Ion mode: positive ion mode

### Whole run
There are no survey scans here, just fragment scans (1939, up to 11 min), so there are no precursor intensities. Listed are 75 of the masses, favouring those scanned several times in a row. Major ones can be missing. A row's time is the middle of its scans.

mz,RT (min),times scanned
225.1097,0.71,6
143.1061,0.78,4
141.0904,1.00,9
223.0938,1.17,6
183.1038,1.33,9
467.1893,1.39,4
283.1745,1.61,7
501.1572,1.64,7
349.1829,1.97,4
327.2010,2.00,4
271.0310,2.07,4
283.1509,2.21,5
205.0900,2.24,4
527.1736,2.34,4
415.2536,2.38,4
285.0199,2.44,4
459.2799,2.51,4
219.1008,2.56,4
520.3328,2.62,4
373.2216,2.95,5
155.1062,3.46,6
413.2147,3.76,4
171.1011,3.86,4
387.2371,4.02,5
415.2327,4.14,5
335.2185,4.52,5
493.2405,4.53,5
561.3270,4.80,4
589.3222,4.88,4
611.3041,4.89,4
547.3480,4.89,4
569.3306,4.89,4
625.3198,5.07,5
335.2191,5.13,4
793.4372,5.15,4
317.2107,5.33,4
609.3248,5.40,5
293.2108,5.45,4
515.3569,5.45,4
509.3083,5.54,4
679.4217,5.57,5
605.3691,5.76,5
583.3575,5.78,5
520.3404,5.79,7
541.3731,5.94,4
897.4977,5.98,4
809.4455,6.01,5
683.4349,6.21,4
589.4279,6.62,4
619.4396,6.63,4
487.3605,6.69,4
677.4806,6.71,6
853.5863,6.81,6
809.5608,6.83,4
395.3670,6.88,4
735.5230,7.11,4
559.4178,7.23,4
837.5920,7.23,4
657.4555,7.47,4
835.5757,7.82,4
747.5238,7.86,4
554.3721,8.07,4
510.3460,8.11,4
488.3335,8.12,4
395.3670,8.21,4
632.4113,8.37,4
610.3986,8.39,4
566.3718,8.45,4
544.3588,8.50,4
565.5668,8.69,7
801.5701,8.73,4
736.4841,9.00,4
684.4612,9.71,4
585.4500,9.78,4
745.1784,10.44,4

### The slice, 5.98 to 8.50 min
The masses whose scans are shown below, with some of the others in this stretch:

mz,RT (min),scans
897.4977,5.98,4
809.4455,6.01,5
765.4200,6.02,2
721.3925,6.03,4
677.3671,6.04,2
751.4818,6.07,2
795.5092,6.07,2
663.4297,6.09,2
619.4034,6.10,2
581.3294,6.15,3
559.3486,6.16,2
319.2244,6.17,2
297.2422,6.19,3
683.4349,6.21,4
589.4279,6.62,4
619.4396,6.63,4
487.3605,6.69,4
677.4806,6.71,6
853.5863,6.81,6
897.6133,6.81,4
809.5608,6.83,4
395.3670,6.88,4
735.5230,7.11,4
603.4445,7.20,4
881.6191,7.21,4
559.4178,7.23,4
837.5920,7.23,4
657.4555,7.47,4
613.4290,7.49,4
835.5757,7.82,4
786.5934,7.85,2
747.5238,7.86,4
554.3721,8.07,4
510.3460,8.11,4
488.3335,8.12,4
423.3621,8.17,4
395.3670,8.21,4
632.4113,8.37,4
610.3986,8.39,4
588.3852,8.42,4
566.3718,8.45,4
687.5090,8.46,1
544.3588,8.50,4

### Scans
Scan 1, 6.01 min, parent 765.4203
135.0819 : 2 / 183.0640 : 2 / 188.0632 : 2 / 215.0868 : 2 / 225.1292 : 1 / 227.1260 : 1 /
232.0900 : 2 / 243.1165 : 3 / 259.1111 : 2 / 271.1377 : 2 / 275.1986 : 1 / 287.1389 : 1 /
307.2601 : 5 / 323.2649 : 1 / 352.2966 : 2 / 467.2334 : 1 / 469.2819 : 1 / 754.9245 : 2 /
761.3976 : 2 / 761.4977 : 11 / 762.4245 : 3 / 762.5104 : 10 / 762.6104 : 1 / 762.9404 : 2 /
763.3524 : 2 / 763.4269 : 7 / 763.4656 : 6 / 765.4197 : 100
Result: Tentative composition C42H62NaO11+. This scan alone may not settle the call.

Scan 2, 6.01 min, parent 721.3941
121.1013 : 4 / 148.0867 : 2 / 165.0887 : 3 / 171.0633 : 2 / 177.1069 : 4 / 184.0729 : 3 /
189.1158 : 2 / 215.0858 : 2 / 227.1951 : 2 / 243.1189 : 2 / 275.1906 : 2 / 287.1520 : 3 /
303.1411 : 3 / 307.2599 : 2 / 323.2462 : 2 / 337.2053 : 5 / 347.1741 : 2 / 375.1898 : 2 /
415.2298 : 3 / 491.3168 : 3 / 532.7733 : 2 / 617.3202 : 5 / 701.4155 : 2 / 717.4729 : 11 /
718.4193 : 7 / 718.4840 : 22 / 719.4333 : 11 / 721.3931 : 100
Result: Low-mass fragments fit 148.0867 C8H10N3+, 121.1013 C9H13+. No formula scored well. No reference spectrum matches.

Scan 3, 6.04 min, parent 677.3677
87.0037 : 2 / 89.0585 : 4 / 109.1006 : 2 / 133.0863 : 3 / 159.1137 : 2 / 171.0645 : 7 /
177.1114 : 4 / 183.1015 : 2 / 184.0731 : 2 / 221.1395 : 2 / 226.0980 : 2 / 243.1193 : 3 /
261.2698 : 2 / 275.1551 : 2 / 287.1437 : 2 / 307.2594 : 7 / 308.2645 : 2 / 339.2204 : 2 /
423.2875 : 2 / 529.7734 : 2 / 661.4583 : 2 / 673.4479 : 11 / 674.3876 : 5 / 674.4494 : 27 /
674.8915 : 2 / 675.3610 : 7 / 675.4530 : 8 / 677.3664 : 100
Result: Low-mass fragments fit 133.0863 C6H13O3+, 109.1006 C8H13+. No formula scored well. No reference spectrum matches.

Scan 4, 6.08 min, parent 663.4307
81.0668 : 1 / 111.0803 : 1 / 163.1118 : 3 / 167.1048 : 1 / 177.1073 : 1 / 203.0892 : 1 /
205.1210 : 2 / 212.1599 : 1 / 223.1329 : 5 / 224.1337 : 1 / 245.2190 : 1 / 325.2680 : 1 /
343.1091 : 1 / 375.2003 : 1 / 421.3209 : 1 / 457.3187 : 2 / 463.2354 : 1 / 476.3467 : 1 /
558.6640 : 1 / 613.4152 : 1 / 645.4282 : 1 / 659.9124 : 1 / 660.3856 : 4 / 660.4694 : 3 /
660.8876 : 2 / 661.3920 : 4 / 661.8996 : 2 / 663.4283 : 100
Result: Tentative composition C32H64NaO12+. Another ion of the same compound would help confirm this.

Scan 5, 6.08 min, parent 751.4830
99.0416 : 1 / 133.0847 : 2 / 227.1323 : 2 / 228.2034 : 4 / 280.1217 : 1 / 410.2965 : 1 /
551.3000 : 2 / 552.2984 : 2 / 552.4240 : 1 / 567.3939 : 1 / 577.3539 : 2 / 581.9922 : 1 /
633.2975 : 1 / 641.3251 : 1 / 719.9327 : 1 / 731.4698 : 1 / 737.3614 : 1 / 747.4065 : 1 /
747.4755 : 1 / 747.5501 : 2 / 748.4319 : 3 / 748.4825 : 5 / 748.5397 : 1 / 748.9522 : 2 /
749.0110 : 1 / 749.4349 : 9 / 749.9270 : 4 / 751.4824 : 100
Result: Tentative composition C36H72NaO14+. This scan alone may not settle the call.

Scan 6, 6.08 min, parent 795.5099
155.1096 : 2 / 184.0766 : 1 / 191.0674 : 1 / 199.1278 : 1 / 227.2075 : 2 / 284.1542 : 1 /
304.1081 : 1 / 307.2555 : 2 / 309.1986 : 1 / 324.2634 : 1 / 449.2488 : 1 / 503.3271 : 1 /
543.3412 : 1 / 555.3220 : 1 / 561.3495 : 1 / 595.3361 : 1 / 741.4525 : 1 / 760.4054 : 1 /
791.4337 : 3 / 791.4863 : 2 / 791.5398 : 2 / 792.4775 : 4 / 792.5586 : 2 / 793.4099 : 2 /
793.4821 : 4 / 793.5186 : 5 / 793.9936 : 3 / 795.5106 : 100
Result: Tentative composition C38H76NaO15+. Another ion of the same compound would help confirm this.

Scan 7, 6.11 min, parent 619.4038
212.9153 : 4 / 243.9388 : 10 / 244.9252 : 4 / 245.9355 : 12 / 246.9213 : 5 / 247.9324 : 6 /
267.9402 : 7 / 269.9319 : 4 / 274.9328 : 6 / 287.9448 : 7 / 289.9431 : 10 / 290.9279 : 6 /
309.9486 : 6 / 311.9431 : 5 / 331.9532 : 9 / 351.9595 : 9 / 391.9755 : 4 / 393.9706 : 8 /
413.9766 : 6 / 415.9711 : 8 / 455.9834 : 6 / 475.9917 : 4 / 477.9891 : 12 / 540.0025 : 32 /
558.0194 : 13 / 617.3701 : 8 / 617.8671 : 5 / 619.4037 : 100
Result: Tentative composition C30H60NaO11+. This scan alone may not settle the call.

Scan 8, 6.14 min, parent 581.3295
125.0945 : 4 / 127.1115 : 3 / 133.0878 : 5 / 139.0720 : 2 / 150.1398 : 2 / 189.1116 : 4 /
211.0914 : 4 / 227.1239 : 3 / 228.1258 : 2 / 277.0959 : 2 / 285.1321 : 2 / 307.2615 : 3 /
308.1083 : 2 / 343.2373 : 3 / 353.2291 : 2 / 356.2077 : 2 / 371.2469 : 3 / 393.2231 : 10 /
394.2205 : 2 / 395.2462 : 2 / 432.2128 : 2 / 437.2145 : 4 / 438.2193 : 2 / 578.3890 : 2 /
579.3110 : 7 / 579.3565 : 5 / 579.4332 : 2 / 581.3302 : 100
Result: Composition C29H50NaO10+; not identified further. This scan alone may not settle the call.

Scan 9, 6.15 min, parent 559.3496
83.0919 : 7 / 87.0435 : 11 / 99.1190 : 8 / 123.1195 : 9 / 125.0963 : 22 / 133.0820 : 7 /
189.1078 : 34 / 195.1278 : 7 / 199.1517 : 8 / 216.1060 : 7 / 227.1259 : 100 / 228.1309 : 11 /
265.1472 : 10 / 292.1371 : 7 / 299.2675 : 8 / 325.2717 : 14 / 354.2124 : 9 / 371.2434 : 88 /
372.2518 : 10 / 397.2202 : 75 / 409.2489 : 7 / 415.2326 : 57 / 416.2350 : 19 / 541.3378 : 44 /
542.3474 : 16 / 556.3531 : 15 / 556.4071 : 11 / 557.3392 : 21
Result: Tentative composition C29H51O10+.
Assigned peaks:
87.0435 C4H7O2+
125.0963 C8H13O+
325.2717 C20H37O3+
371.2434 C20H35O6+
397.2202 C21H33O7+
415.2326 C21H35O8+
541.3378 C29H49O9+

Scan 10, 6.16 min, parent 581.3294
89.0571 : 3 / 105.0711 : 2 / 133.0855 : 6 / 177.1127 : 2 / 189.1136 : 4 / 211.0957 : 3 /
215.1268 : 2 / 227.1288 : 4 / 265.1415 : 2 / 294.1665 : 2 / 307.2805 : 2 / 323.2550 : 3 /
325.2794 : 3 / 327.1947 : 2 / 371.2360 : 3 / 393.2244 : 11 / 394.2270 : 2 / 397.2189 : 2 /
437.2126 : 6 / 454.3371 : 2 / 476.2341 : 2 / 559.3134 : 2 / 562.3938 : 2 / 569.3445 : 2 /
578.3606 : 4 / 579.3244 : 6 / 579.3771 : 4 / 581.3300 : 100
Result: Composition C29H50NaO10+; not identified further. This scan alone may not settle the call.

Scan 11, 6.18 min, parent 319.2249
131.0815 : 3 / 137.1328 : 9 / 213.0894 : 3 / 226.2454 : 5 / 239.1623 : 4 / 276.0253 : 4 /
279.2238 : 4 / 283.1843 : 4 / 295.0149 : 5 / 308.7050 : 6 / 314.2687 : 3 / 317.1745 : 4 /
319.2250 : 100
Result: Composition C18H32NaO3+; not identified further. Another ion of the same compound would help confirm this.

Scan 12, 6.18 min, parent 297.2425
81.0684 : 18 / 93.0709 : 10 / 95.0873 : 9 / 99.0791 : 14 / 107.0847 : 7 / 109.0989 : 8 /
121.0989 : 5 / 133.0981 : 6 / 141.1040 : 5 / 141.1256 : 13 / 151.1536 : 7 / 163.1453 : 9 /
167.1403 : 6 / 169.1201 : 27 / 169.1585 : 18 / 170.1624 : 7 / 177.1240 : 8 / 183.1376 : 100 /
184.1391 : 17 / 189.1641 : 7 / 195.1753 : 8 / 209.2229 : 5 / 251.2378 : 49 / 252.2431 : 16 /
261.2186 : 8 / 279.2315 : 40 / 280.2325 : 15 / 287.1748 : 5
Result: Composition C18H33O3+; not identified further. This scan alone may not settle the call.

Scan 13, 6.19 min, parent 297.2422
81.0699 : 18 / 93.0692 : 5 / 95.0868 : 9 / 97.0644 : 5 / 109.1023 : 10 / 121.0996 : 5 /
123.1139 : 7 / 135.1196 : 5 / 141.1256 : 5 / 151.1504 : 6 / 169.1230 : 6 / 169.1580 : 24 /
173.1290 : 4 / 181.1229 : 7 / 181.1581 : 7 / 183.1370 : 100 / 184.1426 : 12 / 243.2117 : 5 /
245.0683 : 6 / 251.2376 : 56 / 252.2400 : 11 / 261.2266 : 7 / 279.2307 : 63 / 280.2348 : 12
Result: Likely formula C18H32O3 ([M+H]+, ion C18H33O3+).
Assigned peaks:
81.0699 C6H9+
93.0692 C7H9+
97.0644 C6H9O+
169.1230 C10H17O2+
169.1580 C11H21O+
181.1229 C11H17O2+
181.1581 C12H21O+
183.1370 C11H19O2+
251.2376 C17H31O+
279.2307 C18H31O2+

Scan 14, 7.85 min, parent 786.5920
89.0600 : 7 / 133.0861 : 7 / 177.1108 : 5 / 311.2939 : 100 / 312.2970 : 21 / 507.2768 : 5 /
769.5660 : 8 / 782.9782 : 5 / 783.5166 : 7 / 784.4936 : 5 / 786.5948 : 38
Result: Tentative composition C40H84NO13+. Another ion of the same compound would help confirm this.
Assigned peaks:
89.0600 C4H9O2+
133.0861 C6H13O3+
177.1108 C8H17O4+
311.2939 C20H39O2+
769.5660 C40H81O13+
786.5948 precursor

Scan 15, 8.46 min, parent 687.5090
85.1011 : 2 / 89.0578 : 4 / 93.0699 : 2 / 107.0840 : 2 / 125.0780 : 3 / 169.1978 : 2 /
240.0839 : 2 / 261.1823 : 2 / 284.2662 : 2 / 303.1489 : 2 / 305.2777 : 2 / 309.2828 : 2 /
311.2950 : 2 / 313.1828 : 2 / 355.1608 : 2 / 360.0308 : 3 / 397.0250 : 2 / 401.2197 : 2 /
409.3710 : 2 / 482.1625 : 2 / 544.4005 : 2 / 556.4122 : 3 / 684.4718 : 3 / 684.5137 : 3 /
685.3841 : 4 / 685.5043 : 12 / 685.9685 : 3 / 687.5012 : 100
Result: Low-mass fragments fit 93.0699 C7H9+, 85.1011 C6H13+. No formula scored well. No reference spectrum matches.

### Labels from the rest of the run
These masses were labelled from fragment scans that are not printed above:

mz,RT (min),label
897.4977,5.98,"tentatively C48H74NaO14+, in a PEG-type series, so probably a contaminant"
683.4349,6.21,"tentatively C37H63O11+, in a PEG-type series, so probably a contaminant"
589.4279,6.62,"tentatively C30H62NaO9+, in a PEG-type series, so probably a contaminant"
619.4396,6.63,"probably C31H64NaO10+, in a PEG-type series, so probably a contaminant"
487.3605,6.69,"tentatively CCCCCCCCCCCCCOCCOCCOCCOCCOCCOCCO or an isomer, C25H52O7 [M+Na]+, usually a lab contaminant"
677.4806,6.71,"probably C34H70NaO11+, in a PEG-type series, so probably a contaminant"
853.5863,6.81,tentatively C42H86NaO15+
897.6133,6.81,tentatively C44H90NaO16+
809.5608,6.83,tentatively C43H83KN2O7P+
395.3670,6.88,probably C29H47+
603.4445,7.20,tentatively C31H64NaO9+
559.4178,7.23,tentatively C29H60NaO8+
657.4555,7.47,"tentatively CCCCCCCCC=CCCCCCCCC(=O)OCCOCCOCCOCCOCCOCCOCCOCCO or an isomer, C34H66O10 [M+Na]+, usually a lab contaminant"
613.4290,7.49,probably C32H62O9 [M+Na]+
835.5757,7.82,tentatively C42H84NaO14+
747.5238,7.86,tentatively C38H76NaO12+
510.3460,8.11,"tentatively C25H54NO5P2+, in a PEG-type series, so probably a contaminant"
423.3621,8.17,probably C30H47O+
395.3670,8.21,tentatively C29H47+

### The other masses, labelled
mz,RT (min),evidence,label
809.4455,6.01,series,"likely an ethoxylated polymer, in a series 44.026 Da apart in neutral mass"
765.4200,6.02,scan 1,"tentatively C42H62NaO11+, in a PEG-type series, so probably a contaminant"
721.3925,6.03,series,"likely an ethoxylated polymer, in a series 44.026 Da apart in neutral mass"
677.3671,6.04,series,"likely an ethoxylated polymer, in a series 44.026 Da apart in neutral mass"
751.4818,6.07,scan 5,"tentatively C36H72NaO14+, in a PEG-type series, so probably a contaminant"
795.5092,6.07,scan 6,"tentatively C38H76NaO15+, in a PEG-type series, so probably a contaminant"
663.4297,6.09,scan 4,"tentatively C32H64NaO12+, in a PEG-type series, so probably a contaminant"
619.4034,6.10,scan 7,"tentatively C30H60NaO11+, in a PEG-type series, so probably a contaminant"
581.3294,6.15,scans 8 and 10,probably C29H50NaO10+
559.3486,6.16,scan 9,tentatively C29H51O10+
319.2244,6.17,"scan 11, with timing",probably [M+Na]+ of the molecule that gives 297.2422 (C18H32O3)
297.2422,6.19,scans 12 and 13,probably C18H32O3 [M+H]+
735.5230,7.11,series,"likely an ethoxylated polymer, in a series 44.026 Da apart in neutral mass"
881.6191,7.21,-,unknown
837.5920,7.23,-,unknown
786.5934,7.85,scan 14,tentatively C40H84NO13+
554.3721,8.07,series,"likely an ethoxylated polymer, in a series 44.026 Da apart in neutral mass"
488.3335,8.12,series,"likely an ethoxylated polymer, in a series 44.026 Da apart in neutral mass"
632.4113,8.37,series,"likely an ethoxylated polymer, in a series 44.026 Da apart in neutral mass"
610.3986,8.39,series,"likely an ethoxylated polymer, in a series 44.026 Da apart in neutral mass"
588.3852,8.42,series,"likely an ethoxylated polymer, in a series 44.026 Da apart in neutral mass"
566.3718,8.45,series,"likely an ethoxylated polymer, in a series 44.026 Da apart in neutral mass"
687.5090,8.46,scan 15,unknown
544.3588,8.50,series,"likely an ethoxylated polymer, in a series 44.026 Da apart in neutral mass"

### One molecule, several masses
- At 6.19 min, 2 masses probably come from one molecule, C18H32O3: 297.2422 [M+H]+ and 319.2244 [M+Na]+.